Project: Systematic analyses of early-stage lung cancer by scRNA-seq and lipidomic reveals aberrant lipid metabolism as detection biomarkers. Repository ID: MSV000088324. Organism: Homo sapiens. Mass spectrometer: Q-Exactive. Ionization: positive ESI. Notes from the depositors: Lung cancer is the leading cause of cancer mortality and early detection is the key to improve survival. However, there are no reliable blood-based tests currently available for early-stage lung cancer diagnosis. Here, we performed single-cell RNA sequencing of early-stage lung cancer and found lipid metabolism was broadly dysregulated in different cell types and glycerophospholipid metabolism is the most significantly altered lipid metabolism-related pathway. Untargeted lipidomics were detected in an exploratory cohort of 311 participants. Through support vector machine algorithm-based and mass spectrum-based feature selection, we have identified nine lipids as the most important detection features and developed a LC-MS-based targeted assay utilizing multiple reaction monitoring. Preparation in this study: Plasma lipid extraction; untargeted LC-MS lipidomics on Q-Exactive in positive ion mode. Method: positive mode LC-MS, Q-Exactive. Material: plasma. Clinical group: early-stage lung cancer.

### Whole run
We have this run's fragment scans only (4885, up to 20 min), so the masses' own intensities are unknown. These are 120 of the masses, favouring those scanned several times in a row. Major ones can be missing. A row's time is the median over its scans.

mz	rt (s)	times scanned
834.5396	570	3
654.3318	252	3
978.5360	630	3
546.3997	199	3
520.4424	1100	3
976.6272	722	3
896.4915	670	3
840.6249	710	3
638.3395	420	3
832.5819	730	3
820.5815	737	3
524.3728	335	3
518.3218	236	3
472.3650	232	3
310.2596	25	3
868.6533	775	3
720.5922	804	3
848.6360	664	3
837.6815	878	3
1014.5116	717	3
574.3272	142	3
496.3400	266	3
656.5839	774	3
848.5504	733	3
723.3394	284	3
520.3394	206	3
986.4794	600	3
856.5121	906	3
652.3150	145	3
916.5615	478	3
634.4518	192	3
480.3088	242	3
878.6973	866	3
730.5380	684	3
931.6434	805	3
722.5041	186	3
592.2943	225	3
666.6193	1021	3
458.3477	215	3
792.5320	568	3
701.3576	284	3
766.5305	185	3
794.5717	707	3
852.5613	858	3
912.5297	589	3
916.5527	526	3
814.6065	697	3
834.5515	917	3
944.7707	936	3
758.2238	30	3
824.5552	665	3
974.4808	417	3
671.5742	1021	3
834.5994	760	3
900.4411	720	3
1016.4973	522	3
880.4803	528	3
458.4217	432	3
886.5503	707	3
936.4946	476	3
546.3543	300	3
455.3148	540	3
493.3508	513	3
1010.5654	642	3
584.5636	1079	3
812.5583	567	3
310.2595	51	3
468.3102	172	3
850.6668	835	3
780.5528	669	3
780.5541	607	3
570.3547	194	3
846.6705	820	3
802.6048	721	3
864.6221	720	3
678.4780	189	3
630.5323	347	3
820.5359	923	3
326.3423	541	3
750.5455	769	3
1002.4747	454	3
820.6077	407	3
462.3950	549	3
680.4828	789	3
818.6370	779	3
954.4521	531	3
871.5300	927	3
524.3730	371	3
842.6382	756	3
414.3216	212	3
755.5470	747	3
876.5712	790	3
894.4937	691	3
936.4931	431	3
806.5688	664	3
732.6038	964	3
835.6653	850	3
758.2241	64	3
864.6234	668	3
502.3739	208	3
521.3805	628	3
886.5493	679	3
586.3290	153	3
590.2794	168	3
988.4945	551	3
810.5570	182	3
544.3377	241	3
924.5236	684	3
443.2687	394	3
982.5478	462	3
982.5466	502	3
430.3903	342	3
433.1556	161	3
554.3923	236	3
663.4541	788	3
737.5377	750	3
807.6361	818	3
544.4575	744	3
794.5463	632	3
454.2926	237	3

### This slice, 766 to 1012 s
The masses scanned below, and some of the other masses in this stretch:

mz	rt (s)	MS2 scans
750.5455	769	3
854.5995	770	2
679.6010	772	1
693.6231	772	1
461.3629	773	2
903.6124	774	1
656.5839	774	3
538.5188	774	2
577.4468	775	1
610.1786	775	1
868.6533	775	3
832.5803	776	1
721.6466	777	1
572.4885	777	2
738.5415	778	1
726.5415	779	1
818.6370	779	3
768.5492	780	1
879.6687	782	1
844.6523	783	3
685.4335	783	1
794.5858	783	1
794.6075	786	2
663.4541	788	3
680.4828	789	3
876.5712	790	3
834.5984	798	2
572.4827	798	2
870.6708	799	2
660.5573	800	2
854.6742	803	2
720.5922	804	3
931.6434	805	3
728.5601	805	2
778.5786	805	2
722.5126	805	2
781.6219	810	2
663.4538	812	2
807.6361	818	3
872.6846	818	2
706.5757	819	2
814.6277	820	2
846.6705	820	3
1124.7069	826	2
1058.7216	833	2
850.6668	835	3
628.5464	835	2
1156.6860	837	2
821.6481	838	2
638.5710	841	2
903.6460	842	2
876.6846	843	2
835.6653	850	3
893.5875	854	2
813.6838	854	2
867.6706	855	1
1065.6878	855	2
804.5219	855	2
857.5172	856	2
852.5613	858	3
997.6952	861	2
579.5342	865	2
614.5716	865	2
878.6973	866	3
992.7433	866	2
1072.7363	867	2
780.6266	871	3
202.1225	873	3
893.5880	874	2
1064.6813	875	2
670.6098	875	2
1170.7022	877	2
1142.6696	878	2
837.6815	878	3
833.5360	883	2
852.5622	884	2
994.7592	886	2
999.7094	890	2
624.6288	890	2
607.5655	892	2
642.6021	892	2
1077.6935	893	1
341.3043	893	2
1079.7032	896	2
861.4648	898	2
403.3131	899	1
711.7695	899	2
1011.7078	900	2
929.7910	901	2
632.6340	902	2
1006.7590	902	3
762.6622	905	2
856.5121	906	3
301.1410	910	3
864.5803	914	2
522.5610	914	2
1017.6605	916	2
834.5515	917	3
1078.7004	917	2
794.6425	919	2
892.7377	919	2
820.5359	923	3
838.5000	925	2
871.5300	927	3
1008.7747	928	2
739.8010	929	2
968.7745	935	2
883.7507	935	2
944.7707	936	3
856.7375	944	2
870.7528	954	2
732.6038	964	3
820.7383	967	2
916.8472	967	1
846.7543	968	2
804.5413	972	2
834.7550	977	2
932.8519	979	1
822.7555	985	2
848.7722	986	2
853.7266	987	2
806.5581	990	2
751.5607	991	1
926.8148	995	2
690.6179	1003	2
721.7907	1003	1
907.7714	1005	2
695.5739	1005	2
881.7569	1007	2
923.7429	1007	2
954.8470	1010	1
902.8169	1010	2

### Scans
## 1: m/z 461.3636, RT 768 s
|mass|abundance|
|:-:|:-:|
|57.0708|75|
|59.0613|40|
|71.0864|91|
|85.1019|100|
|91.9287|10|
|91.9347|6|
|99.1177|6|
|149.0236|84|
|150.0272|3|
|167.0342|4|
[M+H]+ of C29H48O4; a weak lead is CC(C)CCCCCCCCOC(=O)c1ccccc1C(=O)OCCCCCCCC(C)C or something close to it. Estimated probability 0.51. Likely class: Benzene and substituted derivatives.
Assigned peaks: 57.0708 C4H9+ | 71.0864 C5H11+ | 85.1019 C6H13+ | 99.1177 C7H15+ | 149.0236 C8H5O3+ | 167.0342 C8H7O4+
Candidates for C29H48O4 [M+H]+, with the chance of each: CC(C)CCCCCCCCOC(=O)c1ccccc1C(=O)OCCCCCCCC(C)C (0.11) | 1-O-decyl 2-O-undecyl benzene-1,2-dicarboxylate, CCCCCCCCCCCOC(=O)c1ccccc1C(=O)OCCCCCCCCCC (0.08) | CC(C)CCCCCCCCCCOC(=O)c1ccccc1C(=O)OCCCCCC(C)C (0.05) | 1-O-decyl 2-O-(9-methyldecyl) benzene-1,2-dicarboxylate, CCCCCCCCCCOC(=O)c1ccccc1C(=O)OCCCCCCCCC(C)C (0.04) | 2-O-(8-methylnonyl) 1-O-undecyl benzene-1,2-dicarboxylate, CCCCCCCCCCCOC(=O)c1ccccc1C(=O)OCCCCCCCC(C)C (0.03) | other (0.69)

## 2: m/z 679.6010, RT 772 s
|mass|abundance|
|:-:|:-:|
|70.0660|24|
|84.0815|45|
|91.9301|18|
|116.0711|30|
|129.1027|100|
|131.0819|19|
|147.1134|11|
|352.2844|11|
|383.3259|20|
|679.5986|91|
Tentative composition C41H79N2O5+. A better scan would help confirm this. Estimated probability 0.72.
Assigned peaks: 70.0660 C4H8N+ | 84.0815 C5H10N+ | 116.0711 C5H10NO2+ | 129.1027 C6H13N2O+ | 131.0819 C5H11N2O2+ | 147.1134 C6H15N2O2+ | 352.2844 C21H38NO3+ | 383.3259 C22H43N2O3+ | 679.5986 C41H79N2O5+ precursor
Candidates for C41H78N2O5 [M+H]+, with the chance of each: CCCCCCCCCC=CCCCCCCCC(=O)OC(CCCCCCCC)CCCCCCCC(=O)NC(CCCN)C(=O)O (0.08) | CCCCCCCCC=CCCCCCCCC(=O)OC(CCCCCCCCCCCCCCC)CC(=O)NC(CCCN)C(=O)O (in silico) (0.04) | other (0.88)

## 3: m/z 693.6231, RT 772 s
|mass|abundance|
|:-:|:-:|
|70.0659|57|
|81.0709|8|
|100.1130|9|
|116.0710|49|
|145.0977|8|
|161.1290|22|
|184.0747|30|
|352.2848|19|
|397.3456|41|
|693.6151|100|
Small ions: 116.0710 C5H10NO2+, 100.1130 C6H14N+, 81.0709 C6H9+, 70.0659 C4H8N+. Often a marker: 70.0659 (proline immonium); isomers are possible.

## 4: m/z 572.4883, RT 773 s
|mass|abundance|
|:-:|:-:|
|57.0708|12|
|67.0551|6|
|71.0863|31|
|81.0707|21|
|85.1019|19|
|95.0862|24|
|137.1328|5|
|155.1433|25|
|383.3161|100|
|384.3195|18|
[M+NH4]+ of TG 30:0, C33H62O6 (rule-based lipid annotation).
Assigned peaks: 57.0708 C4H9+ | 67.0551 C5H7+ | 71.0863 C5H11+ | 81.0707 C6H9+ | 85.1019 C6H13+ | 95.0862 C7H11+ | 137.1328 C10H17+ | 155.1433 C10H19O+ | 383.3161 C23H43O4+

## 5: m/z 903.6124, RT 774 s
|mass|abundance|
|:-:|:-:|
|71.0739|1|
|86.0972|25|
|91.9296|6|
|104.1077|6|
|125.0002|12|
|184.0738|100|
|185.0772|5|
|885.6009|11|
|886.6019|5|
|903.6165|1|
Losses from the precursor: H2O to 885.6009. Small ions: 104.1077 C5H14NO+, 86.0972 C5H12N+.

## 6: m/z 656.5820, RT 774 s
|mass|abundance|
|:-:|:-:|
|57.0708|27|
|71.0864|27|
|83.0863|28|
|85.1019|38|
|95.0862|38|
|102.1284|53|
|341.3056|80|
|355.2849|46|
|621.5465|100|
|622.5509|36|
Tentative composition C39H78NO6+. Estimated probability 0.77.
Assigned peaks: 57.0708 C4H9+ | 71.0864 C5H11+ | 83.0863 C6H11+ | 85.1019 C6H13+ | 95.0862 C7H11+ | 341.3056 C21H41O3+ | 355.2849 C21H39O4+ | 621.5465 C39H73O5+ loss of H2O + NH3

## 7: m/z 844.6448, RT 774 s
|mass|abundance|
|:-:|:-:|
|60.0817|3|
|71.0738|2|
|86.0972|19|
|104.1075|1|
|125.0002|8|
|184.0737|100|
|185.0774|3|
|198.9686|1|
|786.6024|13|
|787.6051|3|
Tentative composition C47H91NO9P+. Estimated probability 0.65. Likely class: Glycerophospholipids.
Assigned peaks: 86.0972 C5H12N+ | 125.0002 C2H6O4P+ | 184.0737 C5H15NO4P+ | 786.6024 C44H85NO8P+ loss of C3H6O

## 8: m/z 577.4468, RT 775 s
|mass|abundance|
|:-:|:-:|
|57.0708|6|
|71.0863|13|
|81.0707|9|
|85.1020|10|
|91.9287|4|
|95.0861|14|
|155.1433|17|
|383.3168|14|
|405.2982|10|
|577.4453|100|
Comes out with scan 4, and the two masses fit one molecule, C33H62O6, as [M+NH4]+ there and [M+Na]+ here. The ion is then C33H62NaO6+.
Assigned peaks: 57.0708 C4H9+ | 71.0863 C5H11+ | 81.0707 C6H9+ | 85.1020 C6H13+ | 95.0861 C7H11+ | 155.1433 C10H19O+ | 405.2982 C23H42NaO4+ | 577.4453 C33H62NaO6+ precursor

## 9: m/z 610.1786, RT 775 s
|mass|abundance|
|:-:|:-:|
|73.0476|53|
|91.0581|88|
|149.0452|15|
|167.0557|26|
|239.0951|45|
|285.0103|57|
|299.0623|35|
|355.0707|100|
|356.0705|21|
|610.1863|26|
Reads as siloxane background ion. Estimated probability 0.95.

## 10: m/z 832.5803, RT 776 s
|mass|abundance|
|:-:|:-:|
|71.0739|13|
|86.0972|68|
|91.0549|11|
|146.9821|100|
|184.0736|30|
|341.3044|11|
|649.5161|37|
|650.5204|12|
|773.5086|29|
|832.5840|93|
Likely formula C46H84NO8P ([M+Na]+, ion C46H84NNaO8P+). Estimated probability 0.85. Likely class: Glycerophospholipids.
Assigned peaks: 86.0972 C5H12N+ | 91.0549 C7H7+ | 146.9821 C2H5NaO4P+ | 341.3044 C21H41O3+ | 773.5086 C43H75NaO8P+ loss of C3H9N | 832.5840 C46H84NNaO8P+ precursor

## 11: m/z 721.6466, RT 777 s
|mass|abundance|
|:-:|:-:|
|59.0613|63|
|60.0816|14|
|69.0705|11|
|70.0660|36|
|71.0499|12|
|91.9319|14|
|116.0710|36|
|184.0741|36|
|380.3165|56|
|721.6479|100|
Small ions: 116.0710 C5H10NO2+, 70.0660 C4H8N+, 69.0705 C5H9+, 60.0816 C3H10N+, 59.0613 C2H7N2+. Often a marker: 70.0660 (proline immonium); isomers are possible.

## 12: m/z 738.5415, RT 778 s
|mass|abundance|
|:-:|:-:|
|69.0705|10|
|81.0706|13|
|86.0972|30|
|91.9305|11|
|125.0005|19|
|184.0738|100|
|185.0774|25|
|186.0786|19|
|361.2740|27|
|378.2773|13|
Lipid: PC O-34:5 (C42H76NO7P, [M+H]+).
Assigned peaks: 69.0705 C5H9+ | 81.0706 C6H9+ | 86.0972 C5H12N+ | 125.0005 C2H6O4P+ | 184.0738 C5H15NO4P+ | 361.2740 C23H37O3+ | 378.2773 C19H41NO4P+

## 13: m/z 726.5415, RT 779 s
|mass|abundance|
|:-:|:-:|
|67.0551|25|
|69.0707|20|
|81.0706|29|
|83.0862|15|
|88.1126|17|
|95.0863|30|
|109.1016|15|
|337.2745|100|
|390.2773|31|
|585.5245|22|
[M+H]+ of PE O-36:4, C41H76NO7P. Estimated probability 0.94.
Assigned peaks: 67.0551 C5H7+ | 69.0707 C5H9+ | 81.0706 C6H9+ | 83.0862 C6H11+ | 88.1126 C5H14N+ | 95.0863 C7H11+ | 109.1016 C8H13+ | 337.2745 C21H37O3+ | 390.2773 C20H41NO4P+ | 585.5245 C39H69O3+

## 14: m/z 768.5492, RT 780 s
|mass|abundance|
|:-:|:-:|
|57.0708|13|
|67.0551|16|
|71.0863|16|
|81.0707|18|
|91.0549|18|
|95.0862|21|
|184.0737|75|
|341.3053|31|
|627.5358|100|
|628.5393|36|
Tentative composition C43H79NO8P+. Estimated probability 0.87. Likely class: Glycerophospholipids.
Assigned peaks: 57.0708 C4H9+ | 67.0551 C5H7+ | 71.0863 C5H11+ | 81.0707 C6H9+ | 91.0549 C7H7+ | 95.0862 C7H11+ | 184.0737 C5H15NO4P+ | 341.3053 C21H41O3+ | 627.5358 C41H71O4+

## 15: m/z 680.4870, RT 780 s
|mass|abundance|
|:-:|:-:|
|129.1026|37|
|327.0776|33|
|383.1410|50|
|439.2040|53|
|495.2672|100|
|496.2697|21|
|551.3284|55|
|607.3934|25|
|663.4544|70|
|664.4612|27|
Formula candidates: C42H66NO6+, score 0.13.

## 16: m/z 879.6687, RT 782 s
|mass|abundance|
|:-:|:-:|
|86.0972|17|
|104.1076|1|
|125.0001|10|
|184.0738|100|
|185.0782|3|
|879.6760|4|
Tentative composition C51H93NO8P+.

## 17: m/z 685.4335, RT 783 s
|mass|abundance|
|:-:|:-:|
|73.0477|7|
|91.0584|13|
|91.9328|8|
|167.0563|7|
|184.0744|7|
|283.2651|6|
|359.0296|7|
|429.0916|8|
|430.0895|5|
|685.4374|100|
Reads as siloxane background ion. Estimated probability 0.95.

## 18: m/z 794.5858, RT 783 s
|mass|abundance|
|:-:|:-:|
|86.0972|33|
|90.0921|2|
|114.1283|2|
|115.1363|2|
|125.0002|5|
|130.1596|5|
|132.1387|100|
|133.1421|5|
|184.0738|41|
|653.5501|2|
Small ions: 132.1387 C7H18NO+, 86.0972 C5H12N+.

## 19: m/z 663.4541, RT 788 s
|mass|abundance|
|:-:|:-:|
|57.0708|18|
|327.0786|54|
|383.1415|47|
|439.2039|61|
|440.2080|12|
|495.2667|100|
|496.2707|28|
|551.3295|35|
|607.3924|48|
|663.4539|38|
[M+H]+ of Tris(2,4-di-tert-butylphenyl)phosphate (C42H63O4P); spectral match. CC(C)(C)c1ccc(OP(=O)(Oc2ccc(C(C)(C)C)cc2C(C)(C)C)Oc2ccc(C(C)(C)C)cc2C(C)(C)C)c(C(C)(C)C)c1. (Organic acids and derivatives / Organic phosphoric acids and derivatives).
Assigned peaks: 327.0786 C18H16O4P+ | 383.1415 C22H24O4P+ | 439.2039 C26H32O4P+ | 495.2667 C30H40O4P+ | 551.3295 C34H48O4P+ | 607.3924 C38H56O4P+ loss of C4H8 | 663.4539 C42H64O4P+ precursor

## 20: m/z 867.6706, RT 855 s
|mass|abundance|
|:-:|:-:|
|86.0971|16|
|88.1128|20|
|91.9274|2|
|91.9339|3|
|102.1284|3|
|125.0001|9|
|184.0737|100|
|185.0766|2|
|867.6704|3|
Small ions: 88.1128 C5H14N+, 86.0971 C5H12N+.

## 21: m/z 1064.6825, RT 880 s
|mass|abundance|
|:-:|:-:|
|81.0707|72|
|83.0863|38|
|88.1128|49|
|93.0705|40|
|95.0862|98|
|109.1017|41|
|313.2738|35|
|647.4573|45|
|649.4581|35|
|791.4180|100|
Small ions: 109.1017 C8H13+, 95.0862 C7H11+, 93.0705 C7H9+, 88.1128 C5H14N+, 83.0863 C6H11+, 81.0707 C6H9+.

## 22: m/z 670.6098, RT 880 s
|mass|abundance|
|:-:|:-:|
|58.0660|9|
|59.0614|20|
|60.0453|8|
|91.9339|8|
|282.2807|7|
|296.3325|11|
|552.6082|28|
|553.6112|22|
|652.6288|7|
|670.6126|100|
Likely the lipid Cer 42:2;O2 (C42H81NO3, [M+Na]+). This ion alone may not settle the call. Estimated probability 0.80.
Assigned peaks: 58.0660 C3H8N+ | 60.0453 C2H6NO+ | 282.2807 C18H36NO+ | 296.3325 C20H42N+ | 552.6082 C37H78NO+ | 670.6126 C42H81NNaO3+ precursor

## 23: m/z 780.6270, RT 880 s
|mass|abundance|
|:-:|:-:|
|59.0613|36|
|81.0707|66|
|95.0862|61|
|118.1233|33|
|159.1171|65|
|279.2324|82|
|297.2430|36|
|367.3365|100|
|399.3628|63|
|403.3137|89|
Small ions: 118.1233 C6H16NO+, 95.0862 C7H11+, 81.0707 C6H9+, 59.0613 C2H7N2+.

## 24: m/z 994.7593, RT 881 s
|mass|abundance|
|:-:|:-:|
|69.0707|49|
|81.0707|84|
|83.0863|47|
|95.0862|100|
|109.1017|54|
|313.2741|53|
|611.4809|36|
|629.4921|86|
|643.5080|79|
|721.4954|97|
Small ions: 109.1017 C8H13+, 95.0862 C7H11+, 83.0863 C6H11+, 81.0707 C6H9+, 69.0707 C5H9+.

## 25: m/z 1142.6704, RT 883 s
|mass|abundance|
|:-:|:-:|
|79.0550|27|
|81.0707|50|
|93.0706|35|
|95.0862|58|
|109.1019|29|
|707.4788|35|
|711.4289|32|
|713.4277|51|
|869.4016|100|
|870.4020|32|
Small ions: 109.1019 C8H13+, 95.0862 C7H11+, 93.0706 C7H9+, 81.0707 C6H9+, 79.0550 C6H7+.

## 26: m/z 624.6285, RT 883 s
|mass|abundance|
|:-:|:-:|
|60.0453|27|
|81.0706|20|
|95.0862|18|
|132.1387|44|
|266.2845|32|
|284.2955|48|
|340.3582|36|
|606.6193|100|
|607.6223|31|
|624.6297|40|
Likely formula C40H81NO3 ([M+H]+, ion C40H82NO3+). Estimated probability 1.00. Likely class: Sphingolipids.
Assigned peaks: 60.0453 C2H6NO+ | 81.0706 C6H9+ | 95.0862 C7H11+ | 132.1387 C7H18NO+ | 266.2845 C18H36N+ | 284.2955 C18H38NO+ | 340.3582 C22H46NO+ | 606.6193 C40H80NO2+ loss of H2O | 624.6297 C40H82NO3+ precursor

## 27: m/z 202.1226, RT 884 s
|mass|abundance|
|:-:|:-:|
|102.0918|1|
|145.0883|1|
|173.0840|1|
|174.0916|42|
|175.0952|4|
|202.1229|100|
[M+H]+ of C13H15NO; best candidate, uncertain: 6-ethoxy-2,4-dimethylquinoline, CCOc1ccc2nc(C)cc(C)c2c1. Estimated probability 0.67. Likely class: Quinolines and derivatives.
Assigned peaks: 174.0916 C11H12NO+ loss of C2H4 | 202.1229 C13H16NO+ precursor
Candidates for C13H15NO [M+H]+, with the chance of each: 6-ethoxy-2,4-dimethylquinoline, CCOc1ccc2nc(C)cc(C)c2c1 (0.67) | other (0.33)

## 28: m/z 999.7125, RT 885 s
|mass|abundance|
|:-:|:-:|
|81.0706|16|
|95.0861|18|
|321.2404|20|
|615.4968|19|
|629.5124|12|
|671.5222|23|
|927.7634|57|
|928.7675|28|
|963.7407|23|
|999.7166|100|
Losses from the precursor: HCl to 963.7407. Small ions: 95.0861 C7H11+, 81.0706 C6H9+.

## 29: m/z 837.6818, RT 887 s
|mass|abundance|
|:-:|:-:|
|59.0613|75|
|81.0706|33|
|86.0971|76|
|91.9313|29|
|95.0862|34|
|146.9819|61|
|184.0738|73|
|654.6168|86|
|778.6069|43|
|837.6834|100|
Likely formula C47H95N2O6P ([M+Na]+, ion C47H95N2NaO6P+). Estimated probability 0.87.
Assigned peaks: 59.0613 C2H7N2+ | 81.0706 C6H9+ | 86.0971 C5H12N+ | 95.0862 C7H11+ | 778.6069 C44H86NNaO6P+ loss of C3H9N | 837.6834 C47H95N2NaO6P+ precursor

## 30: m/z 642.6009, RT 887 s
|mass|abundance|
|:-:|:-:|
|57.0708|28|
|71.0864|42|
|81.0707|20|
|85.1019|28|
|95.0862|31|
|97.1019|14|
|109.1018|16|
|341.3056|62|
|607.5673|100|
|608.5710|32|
DG 18:0_18:0, C39H76O5, [M+NH4]+; diacylglycerol by its class-specific fragments.
Assigned peaks: 57.0708 C4H9+ | 71.0864 C5H11+ | 81.0707 C6H9+ | 85.1019 C6H13+ | 95.0862 C7H11+ | 97.1019 C7H13+ | 109.1018 C8H13+ | 341.3056 C21H41O3+ | 607.5673 C39H75O4+ loss of H2O + NH3

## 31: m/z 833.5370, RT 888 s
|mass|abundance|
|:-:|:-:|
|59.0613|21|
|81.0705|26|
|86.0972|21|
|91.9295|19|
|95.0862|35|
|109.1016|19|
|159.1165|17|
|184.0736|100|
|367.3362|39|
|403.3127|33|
Small ions: 109.1016 C8H13+, 95.0862 C7H11+, 86.0972 C5H12N+, 81.0705 C6H9+, 59.0613 C2H7N2+.

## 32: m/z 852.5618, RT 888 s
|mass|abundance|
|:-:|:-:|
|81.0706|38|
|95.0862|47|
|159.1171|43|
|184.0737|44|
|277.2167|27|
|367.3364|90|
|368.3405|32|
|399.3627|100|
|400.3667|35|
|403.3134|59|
Small ions: 95.0862 C7H11+, 81.0706 C6H9+.

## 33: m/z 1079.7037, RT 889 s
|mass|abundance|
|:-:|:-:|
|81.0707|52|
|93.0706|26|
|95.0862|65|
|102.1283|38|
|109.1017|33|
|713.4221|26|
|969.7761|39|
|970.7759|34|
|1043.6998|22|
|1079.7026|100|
Small ions: 109.1017 C8H13+, 102.1283 C6H16N+, 95.0862 C7H11+, 93.0706 C7H9+, 81.0707 C6H9+.

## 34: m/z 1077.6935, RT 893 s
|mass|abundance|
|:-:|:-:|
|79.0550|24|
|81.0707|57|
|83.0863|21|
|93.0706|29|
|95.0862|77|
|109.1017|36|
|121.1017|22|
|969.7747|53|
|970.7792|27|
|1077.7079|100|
Small ions: 121.1017 C9H13+, 109.1017 C8H13+, 95.0862 C7H11+, 93.0706 C7H9+, 83.0863 C6H11+, 81.0707 C6H9+, 79.0550 C6H7+.

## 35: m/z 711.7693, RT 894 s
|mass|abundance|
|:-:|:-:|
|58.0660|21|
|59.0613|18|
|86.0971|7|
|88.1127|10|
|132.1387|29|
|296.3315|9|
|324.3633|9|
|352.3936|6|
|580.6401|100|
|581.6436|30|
Small ions: 132.1387 C7H18NO+, 88.1127 C5H14N+, 86.0971 C5H12N+, 59.0613 C2H7N2+, 58.0660 C3H8N+.

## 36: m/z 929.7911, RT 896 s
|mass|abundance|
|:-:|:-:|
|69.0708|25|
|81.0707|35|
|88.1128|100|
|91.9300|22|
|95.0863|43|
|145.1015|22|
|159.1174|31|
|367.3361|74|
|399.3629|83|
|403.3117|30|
Tentative composition C57H105N2O7+. This ion alone may not settle the call. Estimated probability 0.88.
Assigned peaks: 69.0708 C5H9+ | 81.0707 C6H9+ | 88.1128 C5H14N+ | 95.0863 C7H11+ | 145.1015 C11H13+ | 159.1174 C12H15+ | 403.3117 C28H39N2+

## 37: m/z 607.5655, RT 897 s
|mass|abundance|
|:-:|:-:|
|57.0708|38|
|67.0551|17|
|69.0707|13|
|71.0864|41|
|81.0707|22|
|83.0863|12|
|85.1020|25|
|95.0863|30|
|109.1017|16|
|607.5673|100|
Elutes with scan 30, and the two masses fit one molecule, C39H76O5, as [M+NH4]+ there and [M+H-H2O]+ here. The ion is then C39H75O4+.
Assigned peaks: 57.0708 C4H9+ | 67.0551 C5H7+ | 69.0707 C5H9+ | 71.0864 C5H11+ | 81.0707 C6H9+ | 83.0863 C6H11+ | 85.1020 C6H13+ | 95.0863 C7H11+ | 109.1017 C8H13+ | 607.5673 C39H75O4+ precursor

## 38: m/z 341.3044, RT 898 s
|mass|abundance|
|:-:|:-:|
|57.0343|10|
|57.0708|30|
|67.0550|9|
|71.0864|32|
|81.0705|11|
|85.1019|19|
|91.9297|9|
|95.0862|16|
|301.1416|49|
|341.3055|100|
Tentative composition C21H41O3+. Possibly formed in the source. Estimated probability 0.79.
Assigned peaks: 57.0343 C3H5O+ | 57.0708 C4H9+ | 67.0550 C5H7+ | 71.0864 C5H11+ | 81.0705 C6H9+ | 85.1019 C6H13+ | 95.0862 C7H11+ | 341.3055 C21H41O3+ precursor

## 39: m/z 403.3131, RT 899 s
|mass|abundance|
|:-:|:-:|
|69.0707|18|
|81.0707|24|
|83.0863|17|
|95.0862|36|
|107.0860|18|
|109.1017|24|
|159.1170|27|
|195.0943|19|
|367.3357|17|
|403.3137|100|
Small ions: 109.1017 C8H13+, 107.0860 C8H11+, 95.0862 C7H11+, 83.0863 C6H11+, 81.0707 C6H9+, 69.0707 C5H9+.

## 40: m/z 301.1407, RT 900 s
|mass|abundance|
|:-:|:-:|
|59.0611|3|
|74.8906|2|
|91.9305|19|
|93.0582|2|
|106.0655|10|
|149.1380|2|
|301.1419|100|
Tentative composition C16H22NaO4+. Possibly formed in the source.

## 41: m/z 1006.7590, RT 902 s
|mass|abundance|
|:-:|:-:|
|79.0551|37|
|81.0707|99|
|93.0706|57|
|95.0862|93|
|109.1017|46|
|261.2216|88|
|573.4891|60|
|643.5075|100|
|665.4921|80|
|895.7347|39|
Small ions: 109.1017 C8H13+, 95.0862 C7H11+, 93.0706 C7H9+, 81.0707 C6H9+, 79.0551 C6H7+.

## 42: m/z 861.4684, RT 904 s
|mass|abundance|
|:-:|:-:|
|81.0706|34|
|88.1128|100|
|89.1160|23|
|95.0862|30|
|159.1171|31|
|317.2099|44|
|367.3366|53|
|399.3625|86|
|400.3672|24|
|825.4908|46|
Losses from the precursor: HCl to 825.4908. Small ions: 95.0862 C7H11+, 88.1128 C5H14N+, 81.0706 C6H9+.

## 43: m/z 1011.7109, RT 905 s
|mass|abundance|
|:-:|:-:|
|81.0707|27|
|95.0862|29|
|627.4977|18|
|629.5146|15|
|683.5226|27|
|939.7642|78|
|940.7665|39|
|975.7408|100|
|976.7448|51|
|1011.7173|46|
Losses from the precursor: HCl to 975.7408. Small ions: 95.0862 C7H11+, 81.0707 C6H9+.

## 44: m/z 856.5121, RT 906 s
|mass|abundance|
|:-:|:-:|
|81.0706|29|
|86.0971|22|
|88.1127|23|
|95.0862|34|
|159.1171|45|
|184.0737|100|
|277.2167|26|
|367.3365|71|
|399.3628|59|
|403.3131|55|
Small ions: 95.0862 C7H11+, 88.1127 C5H14N+, 86.0971 C5H12N+, 81.0706 C6H9+.

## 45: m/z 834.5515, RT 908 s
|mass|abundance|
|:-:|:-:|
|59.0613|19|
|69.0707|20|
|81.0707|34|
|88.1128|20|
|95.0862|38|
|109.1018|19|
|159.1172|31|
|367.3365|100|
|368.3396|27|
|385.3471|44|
Small ions: 109.1018 C8H13+, 95.0862 C7H11+, 88.1128 C5H14N+, 81.0707 C6H9+, 69.0707 C5H9+, 59.0613 C2H7N2+.

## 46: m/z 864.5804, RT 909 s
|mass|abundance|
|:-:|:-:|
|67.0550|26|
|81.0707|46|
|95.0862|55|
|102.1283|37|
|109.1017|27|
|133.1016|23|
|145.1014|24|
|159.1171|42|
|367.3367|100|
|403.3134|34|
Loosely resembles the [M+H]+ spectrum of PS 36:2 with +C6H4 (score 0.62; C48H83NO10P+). Small ions: 133.1016 C10H13+, 109.1017 C8H13+, 102.1283 C6H16N+, 95.0862 C7H11+, 81.0707 C6H9+, 67.0550 C5H7+.

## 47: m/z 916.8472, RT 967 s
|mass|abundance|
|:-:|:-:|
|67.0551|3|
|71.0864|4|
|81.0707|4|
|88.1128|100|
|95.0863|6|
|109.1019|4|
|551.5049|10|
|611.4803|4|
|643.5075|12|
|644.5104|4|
Small ions: 95.0863 C7H11+, 88.1128 C5H14N+.

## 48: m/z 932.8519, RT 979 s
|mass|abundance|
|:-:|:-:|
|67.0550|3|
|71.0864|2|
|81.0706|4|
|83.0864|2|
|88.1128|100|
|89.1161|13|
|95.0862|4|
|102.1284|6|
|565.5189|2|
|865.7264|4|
Tentative composition C59H112NO6+. The selected precursor is its M+2 isotope peak. Estimated probability 0.63.

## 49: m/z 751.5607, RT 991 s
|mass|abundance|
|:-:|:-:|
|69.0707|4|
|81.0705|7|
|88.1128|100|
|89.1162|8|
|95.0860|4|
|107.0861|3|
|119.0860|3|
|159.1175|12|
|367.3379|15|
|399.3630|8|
Small ions: 159.1175 C12H15+, 88.1128 C5H14N+, 81.0705 C6H9+.

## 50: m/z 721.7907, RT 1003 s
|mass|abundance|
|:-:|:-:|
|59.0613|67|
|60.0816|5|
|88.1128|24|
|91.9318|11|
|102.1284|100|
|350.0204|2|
Formula candidates: C48H101N2O+, score 0.60. If right, neutral C48H100N2O, [M+H]+. If C48H101N2O+: fragments: 102.1284 C6H16N+, 88.1128 C5H14N+, 60.0816 C3H10N+, 59.0613 C2H7N2+.

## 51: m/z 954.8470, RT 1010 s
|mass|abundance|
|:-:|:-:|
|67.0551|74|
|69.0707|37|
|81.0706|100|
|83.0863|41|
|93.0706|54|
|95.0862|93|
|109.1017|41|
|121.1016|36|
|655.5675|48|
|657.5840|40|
Tentative composition C61H112NO6+. Estimated probability 0.81.
Assigned peaks: 67.0551 C5H7+ | 69.0707 C5H9+ | 81.0706 C6H9+ | 83.0863 C6H11+ | 93.0706 C7H9+ | 95.0862 C7H11+ | 109.1017 C8H13+ | 121.1016 C9H13+ | 655.5675 C43H75O4+ | 657.5840 C43H77O4+

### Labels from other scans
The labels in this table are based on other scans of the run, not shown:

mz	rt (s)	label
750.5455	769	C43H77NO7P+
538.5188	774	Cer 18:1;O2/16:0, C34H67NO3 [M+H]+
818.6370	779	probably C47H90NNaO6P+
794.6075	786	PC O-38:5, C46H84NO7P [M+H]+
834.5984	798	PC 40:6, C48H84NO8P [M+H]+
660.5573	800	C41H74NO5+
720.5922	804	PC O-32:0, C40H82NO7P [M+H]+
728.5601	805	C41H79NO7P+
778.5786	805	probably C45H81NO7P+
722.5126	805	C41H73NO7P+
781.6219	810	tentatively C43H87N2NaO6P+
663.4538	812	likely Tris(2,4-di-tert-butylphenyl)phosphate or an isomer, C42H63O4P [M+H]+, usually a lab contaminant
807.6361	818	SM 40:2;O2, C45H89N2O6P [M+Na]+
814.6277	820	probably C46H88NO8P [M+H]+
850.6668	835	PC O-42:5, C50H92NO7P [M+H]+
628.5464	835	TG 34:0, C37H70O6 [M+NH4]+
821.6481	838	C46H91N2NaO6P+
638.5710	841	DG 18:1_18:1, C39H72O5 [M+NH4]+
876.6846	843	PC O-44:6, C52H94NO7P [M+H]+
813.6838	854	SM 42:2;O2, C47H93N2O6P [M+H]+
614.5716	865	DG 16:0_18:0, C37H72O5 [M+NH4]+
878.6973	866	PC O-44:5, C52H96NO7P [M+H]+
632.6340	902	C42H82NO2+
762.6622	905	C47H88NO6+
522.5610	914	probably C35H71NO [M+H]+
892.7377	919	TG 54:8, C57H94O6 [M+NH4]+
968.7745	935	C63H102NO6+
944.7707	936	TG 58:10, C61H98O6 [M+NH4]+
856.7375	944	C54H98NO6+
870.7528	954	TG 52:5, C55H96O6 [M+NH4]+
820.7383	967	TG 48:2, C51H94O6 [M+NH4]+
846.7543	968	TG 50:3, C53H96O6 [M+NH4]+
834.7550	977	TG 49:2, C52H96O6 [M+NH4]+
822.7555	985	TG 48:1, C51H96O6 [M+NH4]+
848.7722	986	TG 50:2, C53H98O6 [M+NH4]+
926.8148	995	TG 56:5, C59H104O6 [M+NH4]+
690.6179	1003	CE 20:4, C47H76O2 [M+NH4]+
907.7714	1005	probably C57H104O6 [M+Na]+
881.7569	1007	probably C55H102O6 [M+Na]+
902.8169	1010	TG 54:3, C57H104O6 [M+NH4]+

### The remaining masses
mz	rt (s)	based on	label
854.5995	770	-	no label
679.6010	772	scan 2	tentatively C41H79N2O5+
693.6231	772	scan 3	no label
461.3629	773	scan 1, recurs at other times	tentatively CC(C)CCCCCCCCOC(=O)c1ccccc1C(=O)OCCCCCCCC(C)C or an isomer, C29H48O4 [M+H]+, usually a lab contaminant (perhaps background, or a peak's tail)
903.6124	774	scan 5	no label
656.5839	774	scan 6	tentatively C39H78NO6+
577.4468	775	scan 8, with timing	probably [M+Na]+ of the molecule that gives 572.4885 (TG 30:0)
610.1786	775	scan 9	probably a siloxane background ion
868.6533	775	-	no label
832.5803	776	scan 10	probably C46H84NO8P [M+Na]+
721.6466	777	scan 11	no label
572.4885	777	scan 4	TG 30:0, C33H62O6 [M+NH4]+
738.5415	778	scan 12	PC O-34:5, C42H76NO7P [M+H]+
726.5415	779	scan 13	PE O-36:4, C41H76NO7P [M+H]+
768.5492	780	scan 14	tentatively C43H79NO8P+
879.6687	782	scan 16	perhaps an isotope peak of C51H93NO8P+
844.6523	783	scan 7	tentatively C47H91NO9P+
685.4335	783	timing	probably [M+Na]+ of the molecule that gives 663.4541 (putatively Tris(2,4-di-tert-butylphenyl)phosphate), usually a lab contaminant
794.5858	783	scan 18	no label
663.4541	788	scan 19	putatively Tris(2,4-di-tert-butylphenyl)phosphate, C42H63O4P [M+H]+, usually a lab contaminant
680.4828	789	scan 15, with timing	probably [M+NH4]+ of the molecule that gives 663.4541 (putatively Tris(2,4-di-tert-butylphenyl)phosphate), usually a lab contaminant
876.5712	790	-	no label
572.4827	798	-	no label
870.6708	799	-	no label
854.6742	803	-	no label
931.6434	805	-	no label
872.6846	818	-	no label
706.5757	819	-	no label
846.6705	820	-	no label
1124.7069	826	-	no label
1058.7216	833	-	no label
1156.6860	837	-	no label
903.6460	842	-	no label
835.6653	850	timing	probably [M+Na]+ of the molecule that gives 813.6838 (SM 42:2;O2)
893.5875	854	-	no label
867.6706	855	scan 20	no label
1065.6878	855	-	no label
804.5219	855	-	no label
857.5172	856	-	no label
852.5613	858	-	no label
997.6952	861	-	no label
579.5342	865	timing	probably [M+H-H2O]+ of the molecule that gives 614.5716 (DG 16:0_18:0)
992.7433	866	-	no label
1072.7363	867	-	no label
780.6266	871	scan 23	no label
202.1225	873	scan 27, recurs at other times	tentatively 6-ethoxy-2,4-dimethylquinoline, C13H15NO [M+H]+ (perhaps background, or a peak's tail)
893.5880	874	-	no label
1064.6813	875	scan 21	no label
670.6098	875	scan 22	likely Cer 42:2;O2, C42H81NO3 [M+Na]+
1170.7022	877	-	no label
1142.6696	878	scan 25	no label
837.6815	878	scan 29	probably C47H95N2O6P [M+Na]+
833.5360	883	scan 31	no label
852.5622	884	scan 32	no label
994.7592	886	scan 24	no label
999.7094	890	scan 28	no label
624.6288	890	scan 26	probably C40H81NO3 [M+H]+
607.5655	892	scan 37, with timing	probably [M+H-H2O]+ of the molecule that gives 642.6021 (DG 18:0_18:0)
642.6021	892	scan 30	DG 18:0_18:0, C39H76O5 [M+NH4]+
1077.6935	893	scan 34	no label
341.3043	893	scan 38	tentatively C21H41O3+
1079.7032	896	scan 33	no label
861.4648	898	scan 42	no label
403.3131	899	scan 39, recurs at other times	no label (perhaps background, or a peak's tail)
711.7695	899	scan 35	no label
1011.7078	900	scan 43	no label
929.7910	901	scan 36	tentatively C57H105N2O7+
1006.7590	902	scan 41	no label
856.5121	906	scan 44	no label
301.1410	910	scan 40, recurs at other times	tentatively C16H22NaO4+ (perhaps background, or a peak's tail)
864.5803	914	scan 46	no label
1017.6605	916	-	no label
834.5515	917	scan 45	no label
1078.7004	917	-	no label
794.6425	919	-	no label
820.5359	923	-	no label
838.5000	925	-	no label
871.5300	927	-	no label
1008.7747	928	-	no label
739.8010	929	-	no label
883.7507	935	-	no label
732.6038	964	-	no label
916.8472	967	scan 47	no label
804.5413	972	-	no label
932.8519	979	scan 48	perhaps an isotope peak of C59H112NO6+
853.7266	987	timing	probably [M+Na]+ of the molecule that gives 848.7722 (TG 50:2)
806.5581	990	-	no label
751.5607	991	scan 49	no label
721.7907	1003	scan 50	no label
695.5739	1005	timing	probably [M+Na]+ of the molecule that gives 690.6179 (CE 20:4)
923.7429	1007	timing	probably [M+K]+ of the molecule that gives 902.8169 (TG 54:3)
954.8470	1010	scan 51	tentatively C61H112NO6+

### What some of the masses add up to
- At 777 s, 2 masses probably come from one molecule, TG 30:0 (C33H62O6): 572.4885 [M+NH4]+ and 577.4468 [M+Na]+.
- At 788 s, 3 masses probably come from one molecule, putatively Tris(2,4-di-tert-butylphenyl)phosphate (C42H63O4P), usually a lab contaminant: 663.4541 [M+H]+, 685.4335 [M+Na]+ and 680.4828 [M+NH4]+.
- At 854 s, 2 masses probably come from one molecule, SM 42:2;O2 (C47H93N2O6P): 813.6838 [M+H]+ and 835.6653 [M+Na]+.
- At 865 s, 2 masses probably come from one molecule, DG 16:0_18:0 (C37H72O5): 614.5716 [M+NH4]+ and 579.5342 [M+H-H2O]+.
- At 892 s, 2 masses probably come from one molecule, DG 18:0_18:0 (C39H76O5): 642.6021 [M+NH4]+ and 607.5655 [M+H-H2O]+.
- At 986 s, 2 masses probably come from one molecule, TG 50:2 (C53H98O6): 848.7722 [M+NH4]+ and 853.7266 [M+Na]+.
- At 1003 s, 2 masses probably come from one molecule, CE 20:4 (C47H76O2): 690.6179 [M+NH4]+ and 695.5739 [M+Na]+.
- At 1010 s, 2 masses probably come from one molecule, TG 54:3 (C57H104O6): 902.8169 [M+NH4]+ and 923.7429 [M+K]+.